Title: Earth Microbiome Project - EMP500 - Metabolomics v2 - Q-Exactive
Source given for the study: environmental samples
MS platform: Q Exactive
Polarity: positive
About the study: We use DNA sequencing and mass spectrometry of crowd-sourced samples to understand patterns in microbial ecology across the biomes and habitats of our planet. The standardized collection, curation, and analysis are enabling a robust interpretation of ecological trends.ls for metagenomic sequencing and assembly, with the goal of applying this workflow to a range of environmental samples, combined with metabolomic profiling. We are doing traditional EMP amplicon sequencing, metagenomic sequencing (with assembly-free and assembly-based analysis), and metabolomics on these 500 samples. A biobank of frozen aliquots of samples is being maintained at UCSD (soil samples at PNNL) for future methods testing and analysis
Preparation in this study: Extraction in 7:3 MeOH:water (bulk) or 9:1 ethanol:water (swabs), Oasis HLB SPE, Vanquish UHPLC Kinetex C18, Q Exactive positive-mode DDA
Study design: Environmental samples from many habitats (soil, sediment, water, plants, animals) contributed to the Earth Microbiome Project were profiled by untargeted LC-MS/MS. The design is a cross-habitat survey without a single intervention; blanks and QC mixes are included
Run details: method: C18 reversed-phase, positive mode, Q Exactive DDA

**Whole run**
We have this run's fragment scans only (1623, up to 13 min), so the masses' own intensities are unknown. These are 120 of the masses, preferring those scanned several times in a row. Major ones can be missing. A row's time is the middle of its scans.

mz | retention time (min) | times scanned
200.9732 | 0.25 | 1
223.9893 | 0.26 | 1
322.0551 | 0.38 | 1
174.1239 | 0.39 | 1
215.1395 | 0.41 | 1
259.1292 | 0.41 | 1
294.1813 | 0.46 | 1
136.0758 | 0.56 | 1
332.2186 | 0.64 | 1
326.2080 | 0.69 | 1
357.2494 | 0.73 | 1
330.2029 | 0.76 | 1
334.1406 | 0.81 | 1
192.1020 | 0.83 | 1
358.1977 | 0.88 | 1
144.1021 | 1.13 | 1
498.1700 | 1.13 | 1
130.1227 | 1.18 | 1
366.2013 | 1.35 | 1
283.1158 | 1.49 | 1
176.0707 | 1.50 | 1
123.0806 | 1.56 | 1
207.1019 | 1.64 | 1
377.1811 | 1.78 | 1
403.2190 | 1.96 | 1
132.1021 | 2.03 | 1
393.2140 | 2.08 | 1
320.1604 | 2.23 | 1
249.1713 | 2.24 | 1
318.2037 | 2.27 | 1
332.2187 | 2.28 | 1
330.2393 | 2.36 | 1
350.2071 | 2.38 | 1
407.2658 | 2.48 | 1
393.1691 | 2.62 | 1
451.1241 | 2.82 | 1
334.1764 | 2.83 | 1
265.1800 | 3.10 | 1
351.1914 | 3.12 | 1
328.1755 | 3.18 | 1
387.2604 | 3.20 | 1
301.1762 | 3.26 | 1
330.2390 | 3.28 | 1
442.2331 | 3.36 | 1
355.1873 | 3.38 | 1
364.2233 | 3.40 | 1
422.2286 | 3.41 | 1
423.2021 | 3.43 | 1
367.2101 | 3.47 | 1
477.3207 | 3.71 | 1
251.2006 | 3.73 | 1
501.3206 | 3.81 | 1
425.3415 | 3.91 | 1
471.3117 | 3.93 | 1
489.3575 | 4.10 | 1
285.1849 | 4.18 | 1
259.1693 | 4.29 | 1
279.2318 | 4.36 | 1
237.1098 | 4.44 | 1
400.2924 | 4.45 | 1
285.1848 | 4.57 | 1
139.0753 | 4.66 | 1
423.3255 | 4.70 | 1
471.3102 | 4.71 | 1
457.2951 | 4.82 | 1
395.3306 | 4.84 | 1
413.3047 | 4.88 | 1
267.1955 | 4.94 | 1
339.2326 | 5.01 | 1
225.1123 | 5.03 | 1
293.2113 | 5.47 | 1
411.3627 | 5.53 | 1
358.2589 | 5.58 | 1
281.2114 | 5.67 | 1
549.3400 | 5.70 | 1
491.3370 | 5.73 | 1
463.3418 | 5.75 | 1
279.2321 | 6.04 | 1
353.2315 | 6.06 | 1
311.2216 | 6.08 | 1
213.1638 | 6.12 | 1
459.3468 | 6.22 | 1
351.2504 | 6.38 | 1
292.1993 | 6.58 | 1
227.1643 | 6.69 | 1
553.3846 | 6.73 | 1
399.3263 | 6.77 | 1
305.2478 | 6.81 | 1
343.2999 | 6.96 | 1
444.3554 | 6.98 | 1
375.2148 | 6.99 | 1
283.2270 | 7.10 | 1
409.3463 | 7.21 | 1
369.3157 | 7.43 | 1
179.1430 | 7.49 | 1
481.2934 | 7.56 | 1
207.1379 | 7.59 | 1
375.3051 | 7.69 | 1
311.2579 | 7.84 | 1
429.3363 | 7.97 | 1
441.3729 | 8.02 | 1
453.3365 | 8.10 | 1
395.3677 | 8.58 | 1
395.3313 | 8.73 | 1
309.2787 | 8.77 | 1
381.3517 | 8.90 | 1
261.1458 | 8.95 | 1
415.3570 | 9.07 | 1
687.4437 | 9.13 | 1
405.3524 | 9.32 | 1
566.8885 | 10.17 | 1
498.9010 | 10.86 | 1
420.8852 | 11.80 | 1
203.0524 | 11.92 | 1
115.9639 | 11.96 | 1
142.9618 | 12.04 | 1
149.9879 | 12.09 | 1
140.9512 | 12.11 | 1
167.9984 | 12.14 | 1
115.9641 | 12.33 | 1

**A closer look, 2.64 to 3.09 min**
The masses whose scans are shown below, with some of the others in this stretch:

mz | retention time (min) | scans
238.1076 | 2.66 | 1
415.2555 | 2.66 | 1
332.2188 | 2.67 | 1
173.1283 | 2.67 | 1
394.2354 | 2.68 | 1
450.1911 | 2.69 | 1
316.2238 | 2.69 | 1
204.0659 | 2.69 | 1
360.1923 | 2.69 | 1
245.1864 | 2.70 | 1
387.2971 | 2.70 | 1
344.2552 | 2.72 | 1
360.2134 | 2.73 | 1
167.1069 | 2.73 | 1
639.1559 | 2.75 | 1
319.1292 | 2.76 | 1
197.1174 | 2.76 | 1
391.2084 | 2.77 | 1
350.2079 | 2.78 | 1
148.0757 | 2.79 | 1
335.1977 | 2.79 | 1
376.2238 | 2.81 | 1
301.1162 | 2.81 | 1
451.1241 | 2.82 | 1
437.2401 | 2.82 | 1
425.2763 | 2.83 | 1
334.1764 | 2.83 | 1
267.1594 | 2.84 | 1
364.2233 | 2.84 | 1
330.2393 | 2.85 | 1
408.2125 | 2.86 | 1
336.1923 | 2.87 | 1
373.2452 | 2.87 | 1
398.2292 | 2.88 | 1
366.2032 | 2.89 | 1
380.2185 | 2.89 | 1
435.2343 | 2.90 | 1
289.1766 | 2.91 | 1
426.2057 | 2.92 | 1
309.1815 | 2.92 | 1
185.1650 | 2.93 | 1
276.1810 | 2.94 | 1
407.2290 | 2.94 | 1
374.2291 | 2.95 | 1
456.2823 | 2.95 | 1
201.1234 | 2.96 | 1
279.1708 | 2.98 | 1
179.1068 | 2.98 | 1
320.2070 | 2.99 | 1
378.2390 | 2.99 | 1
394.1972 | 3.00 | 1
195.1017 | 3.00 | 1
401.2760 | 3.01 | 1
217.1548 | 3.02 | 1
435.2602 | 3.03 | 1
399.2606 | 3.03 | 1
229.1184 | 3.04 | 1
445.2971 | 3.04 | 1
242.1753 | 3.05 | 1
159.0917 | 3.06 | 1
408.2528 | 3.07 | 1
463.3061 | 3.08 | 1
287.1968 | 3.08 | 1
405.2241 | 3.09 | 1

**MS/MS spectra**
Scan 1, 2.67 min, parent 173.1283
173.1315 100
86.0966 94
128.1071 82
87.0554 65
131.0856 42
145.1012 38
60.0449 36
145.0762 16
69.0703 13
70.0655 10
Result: Tentative formulas, best first: C8H17N2O2+, score 0.80. Top candidate: [M+H]+ of C8H16N2O2. If C8H17N2O2+: assigned product ions: 128.1071 C7H14NO+, 87.0554 C3H7N2O+, 86.0966 C5H12N+, 70.0655 C4H8N+, 69.0703 C5H9+, 60.0449 C2H6NO+. Mass differences fit CH3NO to 128.1071.

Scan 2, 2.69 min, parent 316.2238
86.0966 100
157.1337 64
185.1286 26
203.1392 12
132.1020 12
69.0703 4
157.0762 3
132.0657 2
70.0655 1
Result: C15H30N3O4+; most likely C15H29N3O4 as [M+H]+. No structure assigned. Estimated probability 0.98.
Structure candidates for C15H29N3O4 [M+H]+, most likely first:
Ala-Ile-Ile, CCC(C)C(NC(=O)C(NC(=O)C(C)N)C(C)CC)C(=O)O (0.08)
Ala-Ile-Leu, CCC(C)C(NC(=O)C(C)N)C(=O)NC(CC(C)C)C(=O)O (0.06)
Ala-Leu-Ile, CCC(C)C(NC(=O)C(CC(C)C)NC(=O)C(C)N)C(=O)O (0.05)
Ala-Leu-Leu, CC(C)CC(NC(=O)C(CC(C)C)NC(=O)C(C)N)C(=O)O (0.03)
none of these (0.78)
Peak assignments:
203.1392: C9H19N2O3+
185.1286: C9H17N2O2+
157.1337: C8H17N2O+
132.1020: C6H14NO2+
86.0966: C5H12N+

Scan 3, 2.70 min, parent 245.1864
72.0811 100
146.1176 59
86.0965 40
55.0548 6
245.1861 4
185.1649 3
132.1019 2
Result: C12H25N2O3+; most likely C12H24N2O3 as [M+H]+. No structure assigned. Estimated probability 1.00. Likely class: Carboxylic acids and derivatives.
Peak assignments:
245.1861: C12H25N2O3+ (precursor)
146.1176: C7H16NO2+
86.0965: C5H12N+
72.0811: C4H10N+
55.0548: C4H7+

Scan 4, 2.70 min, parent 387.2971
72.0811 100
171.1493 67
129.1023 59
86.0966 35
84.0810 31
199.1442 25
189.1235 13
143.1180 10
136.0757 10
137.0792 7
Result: C19H39N4O4+; most likely C19H38N4O4 as [M+H]+. No structure assigned. Estimated probability 0.83. Likely class: Polypeptides. This scan alone may not settle the call.
Peak assignments:
199.1442: C10H19N2O2+
189.1235: C8H17N2O3+
171.1493: C9H19N2O+
143.1180: C7H15N2O+
136.0757: C8H10NO+
129.1023: C6H13N2O+
86.0966: C5H12N+
84.0810: C5H10N+
72.0811: C4H10N+

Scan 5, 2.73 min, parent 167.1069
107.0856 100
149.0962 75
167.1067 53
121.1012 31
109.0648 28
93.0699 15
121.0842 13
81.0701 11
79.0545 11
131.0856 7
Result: Composition C10H15O2+; not identified further. Estimated probability 1.00.
Peak assignments:
167.1067: C10H15O2+ (precursor)
149.0962: C10H13O+
109.0648: C7H9O+
107.0856: C8H11+
93.0699: C7H9+
81.0701: C6H9+
79.0545: C6H7+

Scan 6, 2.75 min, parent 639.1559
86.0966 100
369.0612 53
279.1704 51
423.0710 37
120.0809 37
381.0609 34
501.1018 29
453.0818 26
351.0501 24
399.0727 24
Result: Small ions: 120.0809 C8H10N+, 86.0966 C5H12N+. Often a marker: 120.0809 (phenylalanine immonium), 86.0966 (leucine or isoleucine immonium); isomers are possible.

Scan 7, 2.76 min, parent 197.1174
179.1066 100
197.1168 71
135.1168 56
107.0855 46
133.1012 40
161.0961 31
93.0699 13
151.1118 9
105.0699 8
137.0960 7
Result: [M+H]+, C11H16O3, CC1(C)CC(O)CC2(C)OC(=O)C=C12, Loliolide [level 2]. (Organoheterocyclic compounds / Benzofurans).
Peak assignments:
197.1168: C11H17O3+ (precursor)
179.1066: C11H15O2+
161.0961: C11H13O+
151.1118: C10H15O+
137.0960: C9H13O+
107.0855: C8H11+
105.0699: C8H9+
93.0699: C7H9+

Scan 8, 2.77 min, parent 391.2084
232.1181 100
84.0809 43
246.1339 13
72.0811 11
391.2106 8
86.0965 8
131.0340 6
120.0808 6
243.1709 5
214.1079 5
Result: Tentative formulas, best first: C17H31N2O8+, score 0.87. Top candidate: [M+H]+ of C17H30N2O8. If C17H31N2O8+: fragment formulas: 246.1339 C11H20NO5+, 243.1709 C12H23N2O3+, 232.1181 C10H18NO5+, 214.1079 C10H16NO4+, 131.0340 C5H7O4+, 120.0808 C8H10N+, 86.0965 C5H12N+, 84.0809 C5H10N+, 72.0811 C4H10N+.

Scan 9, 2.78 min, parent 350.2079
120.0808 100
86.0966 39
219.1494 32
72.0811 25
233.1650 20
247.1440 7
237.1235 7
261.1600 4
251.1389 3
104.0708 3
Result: C18H28N3O4+; most likely C18H27N3O4 as [M+H]+. No structure assigned. Estimated probability 0.99.
Structure candidates for C18H27N3O4 [M+H]+, most likely first:
Leu-Phe-Ala, CC(C)CC(N)C(=O)NC(Cc1ccccc1)C(=O)NC(C)C(=O)O (0.06)
Phe-Leu-Ala, CC(C)CC(NC(=O)C(N)Cc1ccccc1)C(=O)NC(C)C(=O)O (0.04)
none of these (0.90)
Peak assignments:
247.1440: C14H19N2O2+
237.1235: C12H17N2O3+
233.1650: C14H21N2O+
219.1494: C13H19N2O+
120.0808: C8H10N+
86.0966: C5H12N+
72.0811: C4H10N+

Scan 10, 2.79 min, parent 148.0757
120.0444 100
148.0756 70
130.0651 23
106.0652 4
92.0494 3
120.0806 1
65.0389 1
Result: Composition C9H10NO+; not identified further. Estimated probability 0.99.
Structure candidates for C9H9NO [M+H]+, most likely first:
1-(2-aminophenyl)prop-2-en-1-one, C=CC(=O)c1ccccc1N (0.19)
none of these (0.81)
Peak assignments:
148.0756: C9H10NO+ (precursor)
130.0651: C9H8N+
120.0444: C7H6NO+

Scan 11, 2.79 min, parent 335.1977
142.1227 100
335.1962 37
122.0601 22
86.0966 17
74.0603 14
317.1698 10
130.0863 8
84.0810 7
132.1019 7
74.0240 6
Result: Best ion formula, uncertain: C18H27N2O4+. This scan alone may not settle the call. Estimated probability 0.55.
Peak assignments:
335.1962: C18H27N2O4+ (precursor)
142.1227: C8H16NO+
132.1019: C6H14NO2+
130.0863: C6H12NO2+
122.0601: C7H8NO+
86.0966: C5H12N+
84.0810: C5H10N+
74.0603: C3H8NO+
74.0240: C2H4NO2+

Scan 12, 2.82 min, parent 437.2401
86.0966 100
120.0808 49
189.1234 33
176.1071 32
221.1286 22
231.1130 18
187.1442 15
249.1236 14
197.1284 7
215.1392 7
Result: C21H33N4O6+; most likely C21H32N4O6 as [M+H]+. No structure assigned. Estimated probability 0.96. Likely class: Polypeptides.
Peak assignments:
249.1236: C13H17N2O3+
231.1130: C13H15N2O2+
221.1286: C12H17N2O2+
215.1392: C10H19N2O3+
197.1284: C10H17N2O2+
189.1234: C8H17N2O3+
187.1442: C9H19N2O2+
176.1071: C11H14NO+
120.0808: C8H10N+
86.0966: C5H12N+

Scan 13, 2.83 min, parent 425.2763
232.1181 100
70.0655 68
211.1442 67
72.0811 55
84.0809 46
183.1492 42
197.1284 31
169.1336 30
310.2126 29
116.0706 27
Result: C21H37N4O5+; most likely C21H36N4O5 as [M+H]+. No structure assigned. Estimated probability 0.95.
Structure candidates for C21H36N4O5 [M+H]+, most likely first:
CC(C)CC(N)C(=O)N1CCCC1C(=O)NC(C(=O)N1CCCC1C(=O)O)C(C)C (in silico) (0.11)
CCC(C)C(N)C(=O)N1CCCC1C(=O)NC(C(=O)N1CCCC1C(=O)O)C(C)C (in silico) (0.03)
none of these (0.86)
Peak assignments:
310.2126: C16H28N3O3+
232.1181: C10H18NO5+
211.1442: C11H19N2O2+
197.1284: C10H17N2O2+
183.1492: C10H19N2O+
169.1336: C9H17N2O+
116.0706: C5H10NO2+
84.0809: C5H10N+
72.0811: C4H10N+
70.0655: C4H8N+

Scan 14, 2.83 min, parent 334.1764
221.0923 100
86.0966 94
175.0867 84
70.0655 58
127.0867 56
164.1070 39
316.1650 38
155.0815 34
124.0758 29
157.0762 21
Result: C17H24N3O4+; most likely C17H23N3O4 as [M+H]+. No structure assigned. Estimated probability 0.95.
Structure candidates for C17H23N3O4 [M+H]+, most likely first:
CCC(C)C(N)C(=O)NC(Cc1c[nH]c2ccc(O)cc12)C(=O)O (in silico) (0.08)
CC(C)CC(NC(=O)C(N)CC1C(=O)Nc2ccccc21)C(=O)O (0.06)
CCC(C)C(NC(=O)C(N)CC1C(=O)Nc2ccccc21)C(=O)O (in silico) (0.04)
none of these (0.82)
Peak assignments:
316.1650: C17H22N3O3+
221.0923: C11H13N2O3+
175.0867: C10H11N2O+
164.1070: C10H14NO+
157.0762: C10H9N2+
155.0815: C7H11N2O2+
127.0867: C6H11N2O+
124.0758: C7H10NO+
86.0966: C5H12N+
70.0655: C4H8N+

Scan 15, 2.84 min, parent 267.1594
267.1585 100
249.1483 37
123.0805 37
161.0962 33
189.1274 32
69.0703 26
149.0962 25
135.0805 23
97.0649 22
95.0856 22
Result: Precursor ion composition C15H23O4+; no structure assigned.
Peak assignments:
267.1585: C15H23O4+ (precursor)
249.1483: C15H21O3+
189.1274: C13H17O+
161.0962: C11H13O+
149.0962: C10H13O+
135.0805: C9H11O+
123.0805: C8H11O+
97.0649: C6H9O+
95.0856: C7H11+
69.0703: C5H9+

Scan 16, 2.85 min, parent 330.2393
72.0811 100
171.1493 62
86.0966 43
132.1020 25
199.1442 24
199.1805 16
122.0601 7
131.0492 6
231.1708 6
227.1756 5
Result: C16H32N3O4+; most likely C16H31N3O4 as [M+H]+. No structure assigned. Estimated probability 0.97.
Peak assignments:
231.1708: C11H23N2O3+
227.1756: C12H23N2O2+
199.1805: C11H23N2O+
199.1442: C10H19N2O2+
171.1493: C9H19N2O+
132.1020: C6H14NO2+
131.0492: C9H7O+
122.0601: C7H8NO+
86.0966: C5H12N+
72.0811: C4H10N+

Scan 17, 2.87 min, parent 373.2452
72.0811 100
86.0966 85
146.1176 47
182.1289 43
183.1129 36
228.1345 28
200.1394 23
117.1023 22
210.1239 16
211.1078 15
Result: C17H33N4O5+; most likely C17H32N4O5 as [M+H]+. No structure assigned. Estimated probability 0.95. Likely class: Polypeptides.
Peak assignments:
228.1345: C10H18N3O3+
211.1078: C10H15N2O3+
210.1239: C10H16N3O2+
200.1394: C9H18N3O2+
183.1129: C9H15N2O2+
182.1289: C9H16N3O+
146.1176: C7H16NO2+
117.1023: C5H13N2O+
86.0966: C5H12N+
72.0811: C4H10N+

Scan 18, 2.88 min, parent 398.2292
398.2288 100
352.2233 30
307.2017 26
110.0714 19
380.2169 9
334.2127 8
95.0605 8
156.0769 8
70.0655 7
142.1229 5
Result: C19H32N3O6+; most likely C19H31N3O6 as [M+H]+. No structure assigned. Estimated probability 0.92.
Peak assignments:
398.2288: C19H32N3O6+ (precursor)
380.2169: C19H30N3O5+
352.2233: C18H30N3O4+
334.2127: C18H28N3O3+
307.2017: C17H27N2O3+
156.0769: C6H10N3O2+
142.1229: C8H16NO+
110.0714: C5H8N3+
95.0605: C5H7N2+
70.0655: C4H8N+

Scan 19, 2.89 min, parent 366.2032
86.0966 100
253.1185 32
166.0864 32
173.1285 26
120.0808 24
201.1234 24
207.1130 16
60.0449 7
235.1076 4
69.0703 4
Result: C18H28N3O5+; most likely C18H27N3O5 as [M+H]+. No structure assigned. Estimated probability 0.99. Likely class: Polypeptides.
Structure candidates for C18H27N3O5 [M+H]+, most likely first:
Ile-Ser-Phe, CCC(C)C(N)C(=O)NC(CO)C(=O)NC(Cc1ccccc1)C(=O)O (0.50)
Leu-Ser-Phe, CC(C)CC(N)C(=O)NC(CO)C(=O)NC(Cc1ccccc1)C(=O)O (0.12)
none of these (0.38)
Peak assignments:
253.1185: C12H17N2O4+
235.1076: C12H15N2O3+
207.1130: C11H15N2O2+
201.1234: C9H17N2O3+
173.1285: C8H17N2O2+
166.0864: C9H12NO2+
120.0808: C8H10N+
86.0966: C5H12N+
69.0703: C5H9+
60.0449: C2H6NO+

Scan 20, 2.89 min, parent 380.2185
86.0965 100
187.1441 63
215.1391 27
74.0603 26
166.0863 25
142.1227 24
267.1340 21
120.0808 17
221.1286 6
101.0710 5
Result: Composition C19H30N3O5+; not identified further. Estimated probability 1.00. Likely class: Polypeptides.
Peak assignments:
267.1340: C13H19N2O4+
221.1286: C12H17N2O2+
215.1391: C10H19N2O3+
187.1441: C9H19N2O2+
166.0863: C9H12NO2+
142.1227: C8H16NO+
120.0808: C8H10N+
101.0710: C4H9N2O+
86.0965: C5H12N+
74.0603: C3H8NO+

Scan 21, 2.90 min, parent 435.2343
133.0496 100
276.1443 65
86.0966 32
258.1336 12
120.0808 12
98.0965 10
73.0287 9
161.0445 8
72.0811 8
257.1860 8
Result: Small ions: 161.0445 C6H9O5+, 133.0496 C5H9O4+, 120.0808 C8H10N+, 98.0965 C6H12N+, 86.0966 C5H12N+, 73.0287 C3H5O2+, 72.0811 C4H10N+. Often a marker: 86.0966 (leucine or isoleucine immonium); isomers are possible.

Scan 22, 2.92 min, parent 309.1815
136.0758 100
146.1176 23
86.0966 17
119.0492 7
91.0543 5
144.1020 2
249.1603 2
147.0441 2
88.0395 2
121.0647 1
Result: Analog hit: H-Tyr-Leu-OH | CC(C)CC(NC(=O)C(N)Cc1ccc(O)cc1)C(=O)O | [M+H]+ | delta +14.0157 | +CH2. Likely C16H24N2O4, observed as [M+H]+. Suggests one more CH2 (methylated form or homolog).
Peak assignments:
249.1603: C14H21N2O2+
147.0441: C9H7O2+
146.1176: C7H16NO2+
144.1020: C7H14NO2+
136.0758: C8H10NO+
121.0647: C8H9O+
119.0492: C8H7O+
91.0543: C7H7+
86.0966: C5H12N+

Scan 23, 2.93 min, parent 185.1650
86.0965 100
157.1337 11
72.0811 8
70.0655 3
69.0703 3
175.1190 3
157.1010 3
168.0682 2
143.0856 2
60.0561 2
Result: Composition C10H21N2O+; not identified further. Estimated probability 1.00. Likely class: Carboxylic acids and derivatives.
Peak assignments:
157.1337: C8H17N2O+
86.0965: C5H12N+
72.0811: C4H10N+

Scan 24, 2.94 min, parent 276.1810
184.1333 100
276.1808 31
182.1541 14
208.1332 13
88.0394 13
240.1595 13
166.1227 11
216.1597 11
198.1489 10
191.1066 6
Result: C13H26NO5+; most likely C13H25NO5 as [M+H]+. No structure assigned. Estimated probability 0.95.
Peak assignments:
276.1808: C13H26NO5+ (precursor)
240.1595: C13H22NO3+
216.1597: C11H22NO3+
208.1332: C12H18NO2+
198.1489: C11H20NO2+
191.1066: C12H15O2+
184.1333: C10H18NO2+
182.1541: C11H20NO+
166.1227: C10H16NO+
88.0394: C3H6NO2+

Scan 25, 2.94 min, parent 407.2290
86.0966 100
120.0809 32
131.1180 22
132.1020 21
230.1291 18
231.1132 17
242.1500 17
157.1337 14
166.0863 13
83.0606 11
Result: [M+H]+ of C20H30N4O5; a weak lead is Leu-Gln-Phe, CC(C)CC(N)C(=O)NC(CCC(N)=O)C(=O)NC(Cc1ccccc1)C(=O)O or something close to it. Estimated probability 0.52.
Structure candidates for C20H30N4O5 [M+H]+, most likely first:
Leu-Gln-Phe, CC(C)CC(N)C(=O)NC(CCC(N)=O)C(=O)NC(Cc1ccccc1)C(=O)O (0.38)
Ile-Gln-Phe, CCC(C)C(N)C(=O)NC(CCC(N)=O)C(=O)NC(Cc1ccccc1)C(=O)O (0.04)
none of these (0.58)
Peak assignments:
242.1500: C11H20N3O3+
231.1132: C13H15N2O2+
230.1291: C13H16N3O+
166.0863: C9H12NO2+
157.1337: C8H17N2O+
132.1020: C6H14NO2+
131.1180: C6H15N2O+
120.0809: C8H10N+
86.0966: C5H12N+
83.0606: C4H7N2+

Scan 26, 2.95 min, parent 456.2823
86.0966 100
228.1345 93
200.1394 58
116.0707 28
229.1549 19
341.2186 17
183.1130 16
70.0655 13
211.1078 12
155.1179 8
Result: C21H38N5O6+; most likely C21H37N5O6 as [M+H]+. No structure assigned. Estimated probability 0.98.
Peak assignments:
341.2186: C16H29N4O4+
229.1549: C11H21N2O3+
228.1345: C10H18N3O3+
211.1078: C10H15N2O3+
200.1394: C9H18N3O2+
183.1130: C9H15N2O2+
155.1179: C8H15N2O+
116.0707: C5H10NO2+
86.0966: C5H12N+
70.0655: C4H8N+

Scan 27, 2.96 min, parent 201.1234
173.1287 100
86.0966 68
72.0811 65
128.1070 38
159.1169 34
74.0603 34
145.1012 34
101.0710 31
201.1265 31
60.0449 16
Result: Composition C9H17N2O3+; not identified further. Estimated probability 0.99. Likely class: Carboxylic acids and derivatives.
Peak assignments:
173.1287: C8H17N2O2+
128.1070: C7H14NO+
101.0710: C4H9N2O+
86.0966: C5H12N+
74.0603: C3H8NO+
72.0811: C4H10N+
60.0449: C2H6NO+

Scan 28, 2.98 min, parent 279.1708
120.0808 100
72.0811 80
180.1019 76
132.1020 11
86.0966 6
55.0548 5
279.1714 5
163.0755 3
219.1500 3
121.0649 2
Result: [M+H]+ of C15H22N2O3; a weak lead is COC(=O)C(Cc1ccccc1)NC(=O)C(N)C(C)C or something close to it. Estimated probability 0.59. Likely class: Carboxylic acids and derivatives.
Peak assignments:
279.1714: C15H23N2O3+ (precursor)
180.1019: C10H14NO2+
132.1020: C6H14NO2+
120.0808: C8H10N+
86.0966: C5H12N+
72.0811: C4H10N+
55.0548: C4H7+

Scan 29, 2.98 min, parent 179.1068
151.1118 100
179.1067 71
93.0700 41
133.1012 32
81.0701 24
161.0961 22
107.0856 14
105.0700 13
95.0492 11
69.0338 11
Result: Composition C11H15O2+; not identified further. Estimated probability 1.00.
Peak assignments:
179.1067: C11H15O2+ (precursor)
161.0961: C11H13O+
151.1118: C10H15O+
107.0856: C8H11+
105.0700: C8H9+
95.0492: C6H7O+
93.0700: C7H9+
81.0701: C6H9+
69.0338: C4H5O+

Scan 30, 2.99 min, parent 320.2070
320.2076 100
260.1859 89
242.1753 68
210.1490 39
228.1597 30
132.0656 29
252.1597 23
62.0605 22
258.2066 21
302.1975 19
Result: C15H30NO6+; most likely C15H29NO6 as [M+H]+. No structure assigned. Estimated probability 0.91.
Peak assignments:
320.2076: C15H30NO6+ (precursor)
260.1859: C13H26NO4+
258.2066: C14H28NO3+
252.1597: C14H22NO3+
242.1753: C13H24NO3+
228.1597: C12H22NO3+
210.1490: C12H20NO2+
132.0656: C5H10NO3+
62.0605: C2H8NO+

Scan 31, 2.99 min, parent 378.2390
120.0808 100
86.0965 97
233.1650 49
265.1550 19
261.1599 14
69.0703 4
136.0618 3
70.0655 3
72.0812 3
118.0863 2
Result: [M+H]+ of C20H31N3O4; a weak lead is Ile-Phe-Val, CCC(C)C(N)C(=O)NC(Cc1ccccc1)C(=O)NC(C(=O)O)C(C)C or something close to it. Estimated probability 0.56.
Peak assignments:
265.1550: C14H21N2O3+
261.1599: C15H21N2O2+
233.1650: C14H21N2O+
120.0808: C8H10N+
86.0965: C5H12N+

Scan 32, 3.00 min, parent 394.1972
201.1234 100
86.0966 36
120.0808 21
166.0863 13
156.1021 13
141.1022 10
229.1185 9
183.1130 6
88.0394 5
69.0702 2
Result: [M+H]+ of C19H27N3O6; a weak lead is Asp-Ile-Phe, CCC(C)C(NC(=O)C(N)CC(=O)O)C(=O)NC(Cc1ccccc1)C(=O)O or something close to it. Estimated probability 0.52. Likely class: Polypeptides.
Peak assignments:
229.1185: C10H17N2O4+
201.1234: C9H17N2O3+
183.1130: C9H15N2O2+
166.0863: C9H12NO2+
156.1021: C8H14NO2+
141.1022: C7H13N2O+
120.0808: C8H10N+
88.0394: C3H6NO2+
86.0966: C5H12N+

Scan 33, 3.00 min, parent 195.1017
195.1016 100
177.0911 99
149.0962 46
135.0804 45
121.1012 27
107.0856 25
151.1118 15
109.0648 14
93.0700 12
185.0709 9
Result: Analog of Terrecyclic Acid (C=C1C(=O)CC2C3CCC(C(=O)O)C12CC3(C)C); mass difference -54.0470, -C4H6. Likely C11H14O3, observed as [M+H]+. The link is tentative.
Peak assignments:
195.1016: C11H15O3+ (precursor)
177.0911: C11H13O2+
149.0962: C10H13O+
135.0804: C9H11O+
109.0648: C7H9O+
107.0856: C8H11+
93.0700: C7H9+

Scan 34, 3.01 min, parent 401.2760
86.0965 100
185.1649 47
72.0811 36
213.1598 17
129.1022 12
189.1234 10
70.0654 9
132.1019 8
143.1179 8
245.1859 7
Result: C19H37N4O5+; most likely C19H36N4O5 as [M+H]+. No structure assigned. Estimated probability 0.96. Likely class: Polypeptides.
Peak assignments:
245.1859: C12H25N2O3+
213.1598: C11H21N2O2+
189.1234: C8H17N2O3+
185.1649: C10H21N2O+
143.1179: C7H15N2O+
132.1019: C6H14NO2+
129.1022: C6H13N2O+
86.0965: C5H12N+
72.0811: C4H10N+
70.0654: C4H8N+

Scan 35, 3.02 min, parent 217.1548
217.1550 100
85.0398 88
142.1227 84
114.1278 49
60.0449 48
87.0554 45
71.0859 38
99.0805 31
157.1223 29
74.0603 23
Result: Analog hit: prima-1 | O=C1C2CCN(CC2)C1(CO)CO | [M+NH4]+ | delta +14.0157 | +CH2. That gives C10H17NO3 ([M+NH4]+). Likely change: one more CH2 (methylated form or homolog). The link is tentative.
Peak assignments:
217.1550: C10H21N2O3+ (precursor)
157.1223: C9H17O2+
142.1227: C8H16NO+
114.1278: C7H16N+
99.0805: C6H11O+
87.0554: C3H7N2O+
85.0398: C3H5N2O+
74.0603: C3H8NO+
71.0859: C5H11+
60.0449: C2H6NO+

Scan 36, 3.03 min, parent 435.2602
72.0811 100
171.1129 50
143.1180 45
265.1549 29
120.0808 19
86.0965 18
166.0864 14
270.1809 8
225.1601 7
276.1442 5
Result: C22H35N4O5+; most likely C22H34N4O5 as [M+H]+. No structure assigned. Estimated probability 0.97. Likely class: Polypeptides.
Peak assignments:
270.1809: C13H24N3O3+
265.1549: C14H21N2O3+
225.1601: C12H21N2O2+
171.1129: C8H15N2O2+
166.0864: C9H12NO2+
143.1180: C7H15N2O+
120.0808: C8H10N+
86.0965: C5H12N+
72.0811: C4H10N+

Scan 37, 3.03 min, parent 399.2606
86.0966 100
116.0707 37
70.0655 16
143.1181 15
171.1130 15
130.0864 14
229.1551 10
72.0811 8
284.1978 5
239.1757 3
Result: [M+H]+ of C19H34N4O5; a weak lead is Ile-Gly-Leu-Pro, CCC(C)C(N)C(=O)NCC(=O)NC(CC(C)C)C(=O)N1CCCC1C(=O)O or something close to it. Estimated probability 0.52.
Peak assignments:
284.1978: C14H26N3O3+
229.1551: C11H21N2O3+
171.1130: C8H15N2O2+
143.1181: C7H15N2O+
130.0864: C6H12NO2+
116.0707: C5H10NO2+
86.0966: C5H12N+
72.0811: C4H10N+
70.0655: C4H8N+

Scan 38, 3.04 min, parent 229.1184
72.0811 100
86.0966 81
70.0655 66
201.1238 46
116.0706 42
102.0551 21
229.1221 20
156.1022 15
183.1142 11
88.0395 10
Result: Best ion formula, uncertain: C10H17N2O4+. Estimated probability 0.85. Likely class: Carboxylic acids and derivatives.
Peak assignments:
201.1238: C9H17N2O3+
156.1022: C8H14NO2+
116.0706: C5H10NO2+
102.0551: C4H8NO2+
88.0395: C3H6NO2+
86.0966: C5H12N+
72.0811: C4H10N+
70.0655: C4H8N+

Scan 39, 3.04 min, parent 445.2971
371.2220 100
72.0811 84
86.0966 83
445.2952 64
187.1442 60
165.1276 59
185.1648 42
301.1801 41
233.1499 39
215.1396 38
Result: Small ions: 165.1276 C11H17O+, 86.0966 C5H12N+, 72.0811 C4H10N+. Often a marker: 86.0966 (leucine or isoleucine immonium); isomers are possible.

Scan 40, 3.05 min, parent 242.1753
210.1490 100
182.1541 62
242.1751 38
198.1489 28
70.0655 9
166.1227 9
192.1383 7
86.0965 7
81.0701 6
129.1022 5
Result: Composition C13H24NO3+; not identified further. Estimated probability 0.99.
Peak assignments:
242.1751: C13H24NO3+ (precursor)
210.1490: C12H20NO2+
198.1489: C11H20NO2+
192.1383: C12H18NO+
182.1541: C11H20NO+
166.1227: C10H16NO+
86.0965: C5H12N+
81.0701: C6H9+
70.0655: C4H8N+

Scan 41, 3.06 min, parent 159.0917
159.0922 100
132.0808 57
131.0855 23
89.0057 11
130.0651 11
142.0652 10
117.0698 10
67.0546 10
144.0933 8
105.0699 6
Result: Composition C10H11N2+; not identified further. Estimated probability 1.00.
Peak assignments:
159.0922: C10H11N2+ (precursor)
142.0652: C10H8N+
132.0808: C9H10N+
130.0651: C9H8N+
117.0698: C9H9+
105.0699: C8H9+
67.0546: C5H7+

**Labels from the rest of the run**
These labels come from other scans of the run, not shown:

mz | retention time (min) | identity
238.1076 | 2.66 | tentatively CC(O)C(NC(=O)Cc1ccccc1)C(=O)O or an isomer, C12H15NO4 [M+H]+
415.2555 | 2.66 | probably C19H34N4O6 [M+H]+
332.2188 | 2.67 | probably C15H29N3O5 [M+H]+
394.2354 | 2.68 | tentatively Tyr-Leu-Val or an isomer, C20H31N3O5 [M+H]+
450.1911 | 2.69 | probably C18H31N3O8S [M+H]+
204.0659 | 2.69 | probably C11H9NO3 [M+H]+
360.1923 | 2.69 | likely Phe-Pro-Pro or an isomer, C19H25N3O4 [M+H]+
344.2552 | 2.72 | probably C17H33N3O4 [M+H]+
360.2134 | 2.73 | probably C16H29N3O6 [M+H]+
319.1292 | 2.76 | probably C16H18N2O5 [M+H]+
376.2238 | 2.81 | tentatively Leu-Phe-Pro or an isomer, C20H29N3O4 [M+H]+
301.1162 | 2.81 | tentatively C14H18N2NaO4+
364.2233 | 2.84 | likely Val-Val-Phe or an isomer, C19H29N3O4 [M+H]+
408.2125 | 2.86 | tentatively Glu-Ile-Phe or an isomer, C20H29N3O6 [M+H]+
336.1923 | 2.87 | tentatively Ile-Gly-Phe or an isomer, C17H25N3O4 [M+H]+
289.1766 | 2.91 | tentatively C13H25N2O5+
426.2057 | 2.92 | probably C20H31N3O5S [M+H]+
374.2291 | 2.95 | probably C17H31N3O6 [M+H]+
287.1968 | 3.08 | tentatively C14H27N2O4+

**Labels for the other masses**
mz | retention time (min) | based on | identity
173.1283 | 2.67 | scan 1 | no label
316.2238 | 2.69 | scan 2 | probably C15H29N3O4 [M+H]+
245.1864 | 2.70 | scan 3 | probably C12H24N2O3 [M+H]+
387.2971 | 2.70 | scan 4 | probably C19H38N4O4 [M+H]+
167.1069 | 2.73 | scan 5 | C10H15O2+
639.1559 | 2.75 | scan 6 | no label
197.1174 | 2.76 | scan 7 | putatively Loliolide, C11H16O3 [M+H]+
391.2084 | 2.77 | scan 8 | no label
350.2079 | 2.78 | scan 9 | probably C18H27N3O4 [M+H]+
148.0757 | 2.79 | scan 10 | C9H10NO+
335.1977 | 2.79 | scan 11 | tentatively C18H27N2O4+
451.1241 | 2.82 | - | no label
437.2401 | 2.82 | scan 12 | probably C21H32N4O6 [M+H]+
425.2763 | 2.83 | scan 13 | probably C21H36N4O5 [M+H]+
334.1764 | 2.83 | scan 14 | probably C17H23N3O4 [M+H]+
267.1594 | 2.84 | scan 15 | C15H23O4+
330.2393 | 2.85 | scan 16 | probably C16H31N3O4 [M+H]+
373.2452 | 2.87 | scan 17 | probably C17H32N4O5 [M+H]+
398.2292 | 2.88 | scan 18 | probably C19H31N3O6 [M+H]+
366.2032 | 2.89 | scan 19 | probably C18H27N3O5 [M+H]+
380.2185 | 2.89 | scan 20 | C19H30N3O5+
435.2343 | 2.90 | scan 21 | no label
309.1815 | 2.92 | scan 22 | probably C16H24N2O4 [M+H]+
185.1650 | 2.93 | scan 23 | C10H21N2O+
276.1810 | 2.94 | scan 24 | probably C13H25NO5 [M+H]+
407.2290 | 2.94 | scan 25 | tentatively Leu-Gln-Phe or an isomer, C20H30N4O5 [M+H]+
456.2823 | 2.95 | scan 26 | probably C21H37N5O6 [M+H]+
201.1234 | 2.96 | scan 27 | C9H17N2O3+
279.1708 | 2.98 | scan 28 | tentatively COC(=O)C(Cc1ccccc1)NC(=O)C(N)C(C)C or an isomer, C15H22N2O3 [M+H]+
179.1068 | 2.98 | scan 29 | C11H15O2+
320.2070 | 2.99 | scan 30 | probably C15H29NO6 [M+H]+
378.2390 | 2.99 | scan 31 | tentatively Ile-Phe-Val or an isomer, C20H31N3O4 [M+H]+
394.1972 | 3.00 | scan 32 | tentatively Asp-Ile-Phe or an isomer, C19H27N3O6 [M+H]+
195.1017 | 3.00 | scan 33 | probably C11H14O3 [M+H]+
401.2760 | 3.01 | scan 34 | probably C19H36N4O5 [M+H]+
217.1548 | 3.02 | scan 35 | probably C10H17NO3 [M+NH4]+
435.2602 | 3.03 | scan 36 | probably C22H34N4O5 [M+H]+
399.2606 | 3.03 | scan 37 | tentatively Ile-Gly-Leu-Pro or an isomer, C19H34N4O5 [M+H]+
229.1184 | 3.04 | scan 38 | tentatively C10H17N2O4+
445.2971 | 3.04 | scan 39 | no label
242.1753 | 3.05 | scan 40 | C13H24NO3+
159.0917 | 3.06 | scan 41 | C10H11N2+
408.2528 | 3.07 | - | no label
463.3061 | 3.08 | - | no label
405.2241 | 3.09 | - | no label